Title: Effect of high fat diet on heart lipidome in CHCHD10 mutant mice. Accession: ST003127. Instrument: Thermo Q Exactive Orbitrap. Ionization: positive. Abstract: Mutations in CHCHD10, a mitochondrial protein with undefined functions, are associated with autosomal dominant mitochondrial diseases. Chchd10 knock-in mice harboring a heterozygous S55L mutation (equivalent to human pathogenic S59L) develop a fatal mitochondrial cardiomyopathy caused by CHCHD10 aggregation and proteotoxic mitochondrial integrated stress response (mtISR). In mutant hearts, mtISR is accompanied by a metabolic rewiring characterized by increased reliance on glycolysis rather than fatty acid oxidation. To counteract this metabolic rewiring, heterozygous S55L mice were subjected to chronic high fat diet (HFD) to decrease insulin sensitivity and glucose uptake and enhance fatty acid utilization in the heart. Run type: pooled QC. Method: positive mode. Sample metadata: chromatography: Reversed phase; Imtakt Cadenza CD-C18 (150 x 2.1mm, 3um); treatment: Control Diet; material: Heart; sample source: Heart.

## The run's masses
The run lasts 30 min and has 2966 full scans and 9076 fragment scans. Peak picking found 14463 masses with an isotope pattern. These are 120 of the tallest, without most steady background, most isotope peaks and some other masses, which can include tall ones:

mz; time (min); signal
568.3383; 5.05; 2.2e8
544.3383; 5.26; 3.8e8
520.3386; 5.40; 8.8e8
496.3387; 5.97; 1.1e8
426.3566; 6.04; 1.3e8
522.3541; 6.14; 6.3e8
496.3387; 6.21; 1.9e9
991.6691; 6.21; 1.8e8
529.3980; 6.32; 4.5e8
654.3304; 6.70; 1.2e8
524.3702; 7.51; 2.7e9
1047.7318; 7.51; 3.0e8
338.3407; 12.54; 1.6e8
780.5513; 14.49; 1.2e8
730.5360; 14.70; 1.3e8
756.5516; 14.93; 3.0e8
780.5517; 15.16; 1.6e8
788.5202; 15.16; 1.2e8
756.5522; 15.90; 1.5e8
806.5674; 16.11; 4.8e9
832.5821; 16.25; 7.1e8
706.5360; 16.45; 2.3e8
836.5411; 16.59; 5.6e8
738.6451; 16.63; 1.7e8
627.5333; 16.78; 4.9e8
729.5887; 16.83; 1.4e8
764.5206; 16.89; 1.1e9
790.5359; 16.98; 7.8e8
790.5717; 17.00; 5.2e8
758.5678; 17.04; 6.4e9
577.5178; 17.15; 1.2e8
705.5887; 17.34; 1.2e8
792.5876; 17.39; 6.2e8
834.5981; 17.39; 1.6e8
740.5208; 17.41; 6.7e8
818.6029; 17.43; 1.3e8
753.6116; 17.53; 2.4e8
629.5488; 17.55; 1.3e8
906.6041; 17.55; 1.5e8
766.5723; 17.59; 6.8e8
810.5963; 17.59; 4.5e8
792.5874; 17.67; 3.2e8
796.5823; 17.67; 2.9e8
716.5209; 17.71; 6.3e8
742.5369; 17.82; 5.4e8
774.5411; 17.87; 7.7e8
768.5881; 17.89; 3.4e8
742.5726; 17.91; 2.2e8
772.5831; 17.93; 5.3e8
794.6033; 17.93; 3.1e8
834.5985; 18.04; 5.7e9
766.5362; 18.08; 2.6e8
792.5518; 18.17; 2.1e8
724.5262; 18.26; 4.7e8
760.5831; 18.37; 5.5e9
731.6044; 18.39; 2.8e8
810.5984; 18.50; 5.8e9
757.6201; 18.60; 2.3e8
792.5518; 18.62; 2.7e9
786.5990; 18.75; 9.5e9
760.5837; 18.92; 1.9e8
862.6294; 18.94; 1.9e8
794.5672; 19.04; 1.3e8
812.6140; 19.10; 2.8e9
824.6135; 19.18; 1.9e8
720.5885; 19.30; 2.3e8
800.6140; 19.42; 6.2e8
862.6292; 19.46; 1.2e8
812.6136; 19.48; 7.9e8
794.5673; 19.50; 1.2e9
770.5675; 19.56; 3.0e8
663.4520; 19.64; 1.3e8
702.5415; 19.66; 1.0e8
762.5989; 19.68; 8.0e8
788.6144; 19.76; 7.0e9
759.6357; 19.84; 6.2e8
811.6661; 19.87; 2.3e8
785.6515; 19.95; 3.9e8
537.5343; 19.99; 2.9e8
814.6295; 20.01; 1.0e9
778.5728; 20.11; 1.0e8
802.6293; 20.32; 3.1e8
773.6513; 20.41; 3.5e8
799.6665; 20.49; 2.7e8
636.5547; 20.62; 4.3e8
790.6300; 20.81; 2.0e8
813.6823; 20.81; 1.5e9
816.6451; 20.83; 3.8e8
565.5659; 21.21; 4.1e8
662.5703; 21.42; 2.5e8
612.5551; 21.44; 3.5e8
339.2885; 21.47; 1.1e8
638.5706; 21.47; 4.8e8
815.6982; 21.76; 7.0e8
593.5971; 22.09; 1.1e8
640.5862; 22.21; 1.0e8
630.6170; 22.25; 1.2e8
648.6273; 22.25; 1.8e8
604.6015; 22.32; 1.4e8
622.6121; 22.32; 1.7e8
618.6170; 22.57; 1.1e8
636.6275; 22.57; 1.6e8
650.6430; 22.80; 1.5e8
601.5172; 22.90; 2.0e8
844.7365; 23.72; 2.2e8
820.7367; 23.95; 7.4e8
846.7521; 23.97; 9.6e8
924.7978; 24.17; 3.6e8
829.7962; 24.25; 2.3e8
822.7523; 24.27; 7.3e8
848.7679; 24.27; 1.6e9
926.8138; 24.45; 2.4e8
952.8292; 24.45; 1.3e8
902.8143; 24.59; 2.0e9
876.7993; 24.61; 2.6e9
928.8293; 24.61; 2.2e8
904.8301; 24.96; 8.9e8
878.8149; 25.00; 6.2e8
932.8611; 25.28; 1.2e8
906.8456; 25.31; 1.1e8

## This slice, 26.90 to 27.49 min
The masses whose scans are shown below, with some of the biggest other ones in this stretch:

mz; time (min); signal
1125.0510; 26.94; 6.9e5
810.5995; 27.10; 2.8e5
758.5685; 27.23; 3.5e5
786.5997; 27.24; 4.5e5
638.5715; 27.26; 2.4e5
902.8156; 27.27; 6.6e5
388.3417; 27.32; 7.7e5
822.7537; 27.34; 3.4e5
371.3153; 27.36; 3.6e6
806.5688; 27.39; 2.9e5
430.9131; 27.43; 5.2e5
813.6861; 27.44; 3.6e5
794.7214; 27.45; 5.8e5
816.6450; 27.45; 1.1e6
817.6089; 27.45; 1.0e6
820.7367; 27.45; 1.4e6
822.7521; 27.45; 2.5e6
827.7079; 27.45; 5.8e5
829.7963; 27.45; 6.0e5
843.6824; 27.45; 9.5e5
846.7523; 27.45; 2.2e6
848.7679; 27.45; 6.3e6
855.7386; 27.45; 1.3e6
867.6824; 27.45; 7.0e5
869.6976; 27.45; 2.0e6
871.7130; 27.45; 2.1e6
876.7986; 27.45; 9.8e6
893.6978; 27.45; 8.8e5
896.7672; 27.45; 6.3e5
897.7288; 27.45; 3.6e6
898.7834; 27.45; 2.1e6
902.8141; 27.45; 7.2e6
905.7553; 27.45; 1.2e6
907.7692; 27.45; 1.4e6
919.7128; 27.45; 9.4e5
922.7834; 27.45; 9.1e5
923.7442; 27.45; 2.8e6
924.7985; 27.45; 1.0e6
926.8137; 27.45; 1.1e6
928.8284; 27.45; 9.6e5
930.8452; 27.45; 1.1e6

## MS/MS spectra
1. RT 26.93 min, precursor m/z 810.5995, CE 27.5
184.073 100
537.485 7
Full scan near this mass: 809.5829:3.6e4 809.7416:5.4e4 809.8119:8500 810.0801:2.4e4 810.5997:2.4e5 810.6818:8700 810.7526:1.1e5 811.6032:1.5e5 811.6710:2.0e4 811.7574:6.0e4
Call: PC 38:4, C46H84NO8P, [M+H]+; phosphatidylcholine by its class-specific fragments.
Peak assignments: m/z 537.485 C34H65O4+

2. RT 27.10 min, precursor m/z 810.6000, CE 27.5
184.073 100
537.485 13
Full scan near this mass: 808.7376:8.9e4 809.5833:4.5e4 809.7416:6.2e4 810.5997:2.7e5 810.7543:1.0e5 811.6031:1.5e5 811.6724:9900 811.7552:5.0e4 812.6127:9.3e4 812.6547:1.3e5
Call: C46H85NO8P+; most likely C46H84NO8P as [M+H]+. No structure assigned. Likely class: Glycerophospholipids.

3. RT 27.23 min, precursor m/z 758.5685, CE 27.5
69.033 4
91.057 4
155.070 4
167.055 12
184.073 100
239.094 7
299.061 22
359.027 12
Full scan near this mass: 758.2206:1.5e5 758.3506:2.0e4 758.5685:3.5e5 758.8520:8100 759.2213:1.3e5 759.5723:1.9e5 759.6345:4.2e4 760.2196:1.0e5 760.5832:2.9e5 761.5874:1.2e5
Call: Level 3: PC 34:2 | C42H80NO8P | [M+H]+.
Peak assignments: m/z 155.070 C8H11O3+; m/z 69.033 C4H5O+

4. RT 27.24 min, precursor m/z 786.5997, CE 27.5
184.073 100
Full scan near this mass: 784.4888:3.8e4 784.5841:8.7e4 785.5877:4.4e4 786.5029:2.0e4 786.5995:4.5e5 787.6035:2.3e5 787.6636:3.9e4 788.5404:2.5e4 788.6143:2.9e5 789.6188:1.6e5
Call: Ion formula C44H85NO8P+; adduct and structure open.

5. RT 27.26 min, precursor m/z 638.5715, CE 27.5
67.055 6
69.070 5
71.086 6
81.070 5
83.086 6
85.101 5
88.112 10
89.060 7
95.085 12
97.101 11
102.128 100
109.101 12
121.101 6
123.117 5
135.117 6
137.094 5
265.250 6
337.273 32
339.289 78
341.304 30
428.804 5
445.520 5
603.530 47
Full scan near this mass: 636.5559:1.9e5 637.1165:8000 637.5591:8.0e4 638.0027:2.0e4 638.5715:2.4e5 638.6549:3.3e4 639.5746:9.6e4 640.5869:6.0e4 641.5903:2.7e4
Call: Ion formula C39H76NO5+; adduct and structure open.
Peak assignments: m/z 341.304 C21H41O3+; m/z 339.289 C21H39O3+; m/z 337.273 C21H37O3+; m/z 135.117 C10H15+; m/z 123.117 C9H15+; m/z 121.101 C9H13+; m/z 109.101 C8H13+; m/z 97.101 C7H13+; m/z 95.085 C7H11+; m/z 85.101 C6H13+; m/z 83.086 C6H11+; m/z 81.070 C6H9+; m/z 71.086 C5H11+; m/z 69.070 C5H9+; m/z 67.055 C5H7+

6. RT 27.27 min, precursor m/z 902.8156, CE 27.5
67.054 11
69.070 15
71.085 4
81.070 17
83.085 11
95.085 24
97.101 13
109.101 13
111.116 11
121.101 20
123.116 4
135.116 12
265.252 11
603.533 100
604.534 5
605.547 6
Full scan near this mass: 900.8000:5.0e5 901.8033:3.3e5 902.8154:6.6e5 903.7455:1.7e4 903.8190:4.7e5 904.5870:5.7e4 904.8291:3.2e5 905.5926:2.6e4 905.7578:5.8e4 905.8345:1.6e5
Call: Level 3: TG 54:3 | C57H104O6 | [M+NH4]+.
Peak assignments: m/z 603.533 C39H71O4+; m/z 265.252 C18H33O+; m/z 135.116 C10H15+; m/z 123.116 C9H15+; m/z 121.101 C9H13+; m/z 111.116 C8H15+; m/z 109.101 C8H13+; m/z 97.101 C7H13+; m/z 95.085 C7H11+; m/z 83.085 C6H11+; m/z 81.070 C6H9+; m/z 71.085 C5H11+; m/z 69.070 C5H9+; m/z 67.054 C5H7+

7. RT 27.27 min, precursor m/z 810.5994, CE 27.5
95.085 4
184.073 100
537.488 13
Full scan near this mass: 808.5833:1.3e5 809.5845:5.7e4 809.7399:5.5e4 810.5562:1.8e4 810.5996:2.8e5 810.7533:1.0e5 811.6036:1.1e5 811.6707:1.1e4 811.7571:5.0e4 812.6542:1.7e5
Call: Lipid: PC 38:4 (C46H84NO8P, [M+H]+).
Peak assignments: m/z 537.488 C34H65O4+; m/z 95.085 C7H11+

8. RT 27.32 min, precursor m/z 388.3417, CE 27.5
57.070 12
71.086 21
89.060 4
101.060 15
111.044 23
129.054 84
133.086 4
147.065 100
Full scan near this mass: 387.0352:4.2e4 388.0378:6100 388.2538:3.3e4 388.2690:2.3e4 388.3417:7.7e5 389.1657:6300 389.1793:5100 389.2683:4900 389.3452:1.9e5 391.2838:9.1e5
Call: Ion formula C22H46NO4+; adduct and structure open. Likely class: Fatty Acyls.
Peak assignments: m/z 147.065 C6H11O4+; m/z 129.054 C6H9O3+; m/z 111.044 C6H7O2+; m/z 101.060 C5H9O2+; m/z 71.086 C5H11+; m/z 57.070 C4H9+

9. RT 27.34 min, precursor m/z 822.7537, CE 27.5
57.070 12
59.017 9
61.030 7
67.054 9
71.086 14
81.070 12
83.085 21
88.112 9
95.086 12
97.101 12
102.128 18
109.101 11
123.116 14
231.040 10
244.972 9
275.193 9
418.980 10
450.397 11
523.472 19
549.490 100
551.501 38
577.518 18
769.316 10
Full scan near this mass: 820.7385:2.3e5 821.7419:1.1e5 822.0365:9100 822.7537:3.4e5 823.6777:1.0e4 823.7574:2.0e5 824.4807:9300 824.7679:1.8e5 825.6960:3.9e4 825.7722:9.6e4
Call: Ion formula C51H100NO6+; adduct and structure open. Likely class: Glycerolipids.
Peak assignments: m/z 577.518 C37H69O4+; m/z 551.501 C35H67O4+; m/z 523.472 C33H63O4+; m/z 123.116 C9H15+; m/z 109.101 C8H13+; m/z 97.101 C7H13+; m/z 95.086 C7H11+; m/z 83.085 C6H11+; m/z 81.070 C6H9+; m/z 71.086 C5H11+; m/z 67.054 C5H7+; m/z 57.070 C4H9+

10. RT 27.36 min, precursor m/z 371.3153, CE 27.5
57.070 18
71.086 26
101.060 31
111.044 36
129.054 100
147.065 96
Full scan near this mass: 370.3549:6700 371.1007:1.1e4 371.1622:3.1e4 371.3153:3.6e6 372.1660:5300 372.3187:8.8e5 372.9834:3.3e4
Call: Di(2-ethylhexyl) adipate, C22H42O4, [M+H]+, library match (level 2). SMILES CCC(CCCC)COC(=O)CCCCC(=O)OCC(CC)CCCC.
Peak assignments: m/z 147.065 C6H11O4+; m/z 129.054 C6H9O3+; m/z 111.044 C6H7O2+; m/z 101.060 C5H9O2+; m/z 71.086 C5H11+; m/z 57.070 C4H9+ (*CCCC)

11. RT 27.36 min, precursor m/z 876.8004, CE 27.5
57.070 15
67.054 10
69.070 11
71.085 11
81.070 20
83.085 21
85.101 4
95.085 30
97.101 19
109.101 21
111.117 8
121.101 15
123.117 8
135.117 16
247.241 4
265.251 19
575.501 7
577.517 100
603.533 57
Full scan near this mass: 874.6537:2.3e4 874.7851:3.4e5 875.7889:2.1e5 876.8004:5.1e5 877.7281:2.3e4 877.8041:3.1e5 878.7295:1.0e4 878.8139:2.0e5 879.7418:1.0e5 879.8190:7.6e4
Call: triacylglycerol; TG 52:2; C55H102O6; [M+NH4]+.
Peak assignments: m/z 603.533 C39H71O4+; m/z 577.517 C37H69O4+; m/z 575.501 C37H67O4+; m/z 265.251 C18H33O+; m/z 247.241 C18H31+; m/z 135.117 C10H15+; m/z 123.117 C9H15+; m/z 121.101 C9H13+; m/z 111.117 C8H15+; m/z 109.101 C8H13+; m/z 97.101 C7H13+; m/z 95.085 C7H11+; m/z 85.101 C6H13+; m/z 83.085 C6H11+; m/z 81.070 C6H9+; m/z 71.085 C5H11+; m/z 69.070 C5H9+; m/z 67.054 C5H7+; m/z 57.070 C4H9+

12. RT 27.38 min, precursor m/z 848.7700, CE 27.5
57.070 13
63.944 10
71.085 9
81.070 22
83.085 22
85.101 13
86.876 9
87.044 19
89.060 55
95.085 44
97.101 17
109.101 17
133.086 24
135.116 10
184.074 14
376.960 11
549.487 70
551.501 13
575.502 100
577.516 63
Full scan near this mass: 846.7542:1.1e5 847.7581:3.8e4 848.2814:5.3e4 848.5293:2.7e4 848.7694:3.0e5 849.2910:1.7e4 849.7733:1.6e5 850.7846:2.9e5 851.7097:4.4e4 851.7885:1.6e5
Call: [M+NH4]+ of TG 50:2, C53H98O6 (rule-based lipid annotation).
Peak assignments: m/z 575.502 C37H67O4+; m/z 551.501 C35H67O4+; m/z 549.487 C35H65O4+; m/z 135.116 C10H15+; m/z 109.101 C8H13+; m/z 97.101 C7H13+; m/z 95.085 C7H11+; m/z 87.044 C4H7O2+; m/z 85.101 C6H13+; m/z 83.085 C6H11+; m/z 81.070 C6H9+; m/z 71.085 C5H11+; m/z 57.070 C4H9+

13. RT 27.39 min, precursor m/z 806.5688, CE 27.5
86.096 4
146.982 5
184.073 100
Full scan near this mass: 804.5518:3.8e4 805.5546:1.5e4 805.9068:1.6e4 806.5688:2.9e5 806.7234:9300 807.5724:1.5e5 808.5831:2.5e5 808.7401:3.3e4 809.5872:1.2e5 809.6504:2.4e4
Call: C46H81NO8P+; most likely C46H80NO8P as [M+H]+. No structure assigned.
Peak assignments: m/z 86.096 C5H12N+

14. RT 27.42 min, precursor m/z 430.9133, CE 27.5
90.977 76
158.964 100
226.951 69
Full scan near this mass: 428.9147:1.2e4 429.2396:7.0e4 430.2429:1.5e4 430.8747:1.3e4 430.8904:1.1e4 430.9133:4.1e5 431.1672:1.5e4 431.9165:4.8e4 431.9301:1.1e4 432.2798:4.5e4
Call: Reads as salt cluster ion.

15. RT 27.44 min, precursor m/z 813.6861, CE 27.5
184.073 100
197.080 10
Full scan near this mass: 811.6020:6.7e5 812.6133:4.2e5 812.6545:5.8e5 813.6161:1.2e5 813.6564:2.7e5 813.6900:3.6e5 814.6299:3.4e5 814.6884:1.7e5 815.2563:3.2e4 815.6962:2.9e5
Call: C47H94N2O6P+; most likely C47H93N2O6P as [M+H]+. No structure assigned.

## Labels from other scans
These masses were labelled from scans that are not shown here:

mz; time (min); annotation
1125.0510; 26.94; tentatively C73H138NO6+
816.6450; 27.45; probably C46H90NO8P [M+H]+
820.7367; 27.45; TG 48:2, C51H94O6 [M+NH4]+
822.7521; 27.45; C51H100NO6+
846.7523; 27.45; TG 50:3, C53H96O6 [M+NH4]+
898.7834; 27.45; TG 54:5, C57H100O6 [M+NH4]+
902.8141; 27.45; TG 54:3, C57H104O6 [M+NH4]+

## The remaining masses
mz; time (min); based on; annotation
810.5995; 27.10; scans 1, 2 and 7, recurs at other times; PC 38:4, C46H84NO8P [M+H]+ (perhaps background, or a peak's tail)
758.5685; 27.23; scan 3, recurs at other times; PC 34:2, C42H80NO8P [M+H]+ (perhaps background, or a peak's tail)
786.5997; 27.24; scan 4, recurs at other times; C44H85NO8P+ (perhaps background, or a peak's tail)
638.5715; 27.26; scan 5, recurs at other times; C39H76NO5+ (perhaps background, or a peak's tail)
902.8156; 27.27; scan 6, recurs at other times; TG 54:3, C57H104O6 [M+NH4]+ (perhaps background, or a peak's tail)
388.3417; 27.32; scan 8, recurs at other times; C22H46NO4+ (perhaps background, or a peak's tail)
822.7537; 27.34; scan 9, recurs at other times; C51H100NO6+ (perhaps background, or a peak's tail)
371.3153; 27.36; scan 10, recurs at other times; putatively Di(2-ethylhexyl) adipate, C22H42O4 [M+H]+, usually a lab contaminant (perhaps background, or a peak's tail)
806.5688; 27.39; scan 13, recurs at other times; probably C46H80NO8P [M+H]+ (perhaps background, or a peak's tail)
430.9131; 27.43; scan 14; probably a salt cluster ion
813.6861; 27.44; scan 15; probably C47H93N2O6P [M+H]+
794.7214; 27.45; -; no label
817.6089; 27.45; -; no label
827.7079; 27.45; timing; probably [M+Na]+ of the molecule that gives 822.7521 (C51H96O6)
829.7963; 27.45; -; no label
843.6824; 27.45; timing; probably [M+K]+ of the molecule that gives 822.7521 (C51H96O6)
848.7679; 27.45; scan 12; TG 50:2, C53H98O6 [M+NH4]+
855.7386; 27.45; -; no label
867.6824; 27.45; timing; probably [M+K]+ of the molecule that gives 846.7523 (TG 50:3)
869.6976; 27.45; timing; probably [M+K]+ of the molecule that gives 848.7679 (TG 50:2)
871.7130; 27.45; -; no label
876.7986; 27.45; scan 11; TG 52:2, C55H102O6 [M+NH4]+
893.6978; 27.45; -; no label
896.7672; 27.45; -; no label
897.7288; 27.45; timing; probably [M+K]+ of the molecule that gives 876.7986 (TG 52:2)
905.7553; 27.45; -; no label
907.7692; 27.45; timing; probably [M+Na]+ of the molecule that gives 902.8141 (TG 54:3)
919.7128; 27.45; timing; probably [M+K]+ of the molecule that gives 898.7834 (TG 54:5)
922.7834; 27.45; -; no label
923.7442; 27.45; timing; probably [M+K]+ of the molecule that gives 902.8141 (TG 54:3)
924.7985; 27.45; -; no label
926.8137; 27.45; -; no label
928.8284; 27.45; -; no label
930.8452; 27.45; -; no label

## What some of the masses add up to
- At 27.45 min, 2 masses probably come from one molecule, TG 52:2 (C55H102O6): 876.7986 [M+NH4]+ and 897.7288 [M+K]+.
- At 27.45 min, 2 masses probably come from one molecule, TG 50:2 (C53H98O6): 848.7679 [M+NH4]+ and 869.6976 [M+K]+.
- At 27.45 min, 3 masses probably come from one molecule, TG 54:3 (C57H104O6): 902.8141 [M+NH4]+, 907.7692 [M+Na]+ and 923.7442 [M+K]+.
- At 27.45 min, 2 masses probably come from one molecule, TG 50:3 (C53H96O6): 846.7523 [M+NH4]+ and 867.6824 [M+K]+.
- At 27.45 min, 2 masses probably come from one molecule, TG 54:5 (C57H100O6): 898.7834 [M+NH4]+ and 919.7128 [M+K]+.
- At 27.45 min, 3 masses probably come from one molecule, C51H96O6: 822.7521 [M+NH4]+, 827.7079 [M+Na]+ and 843.6824 [M+K]+.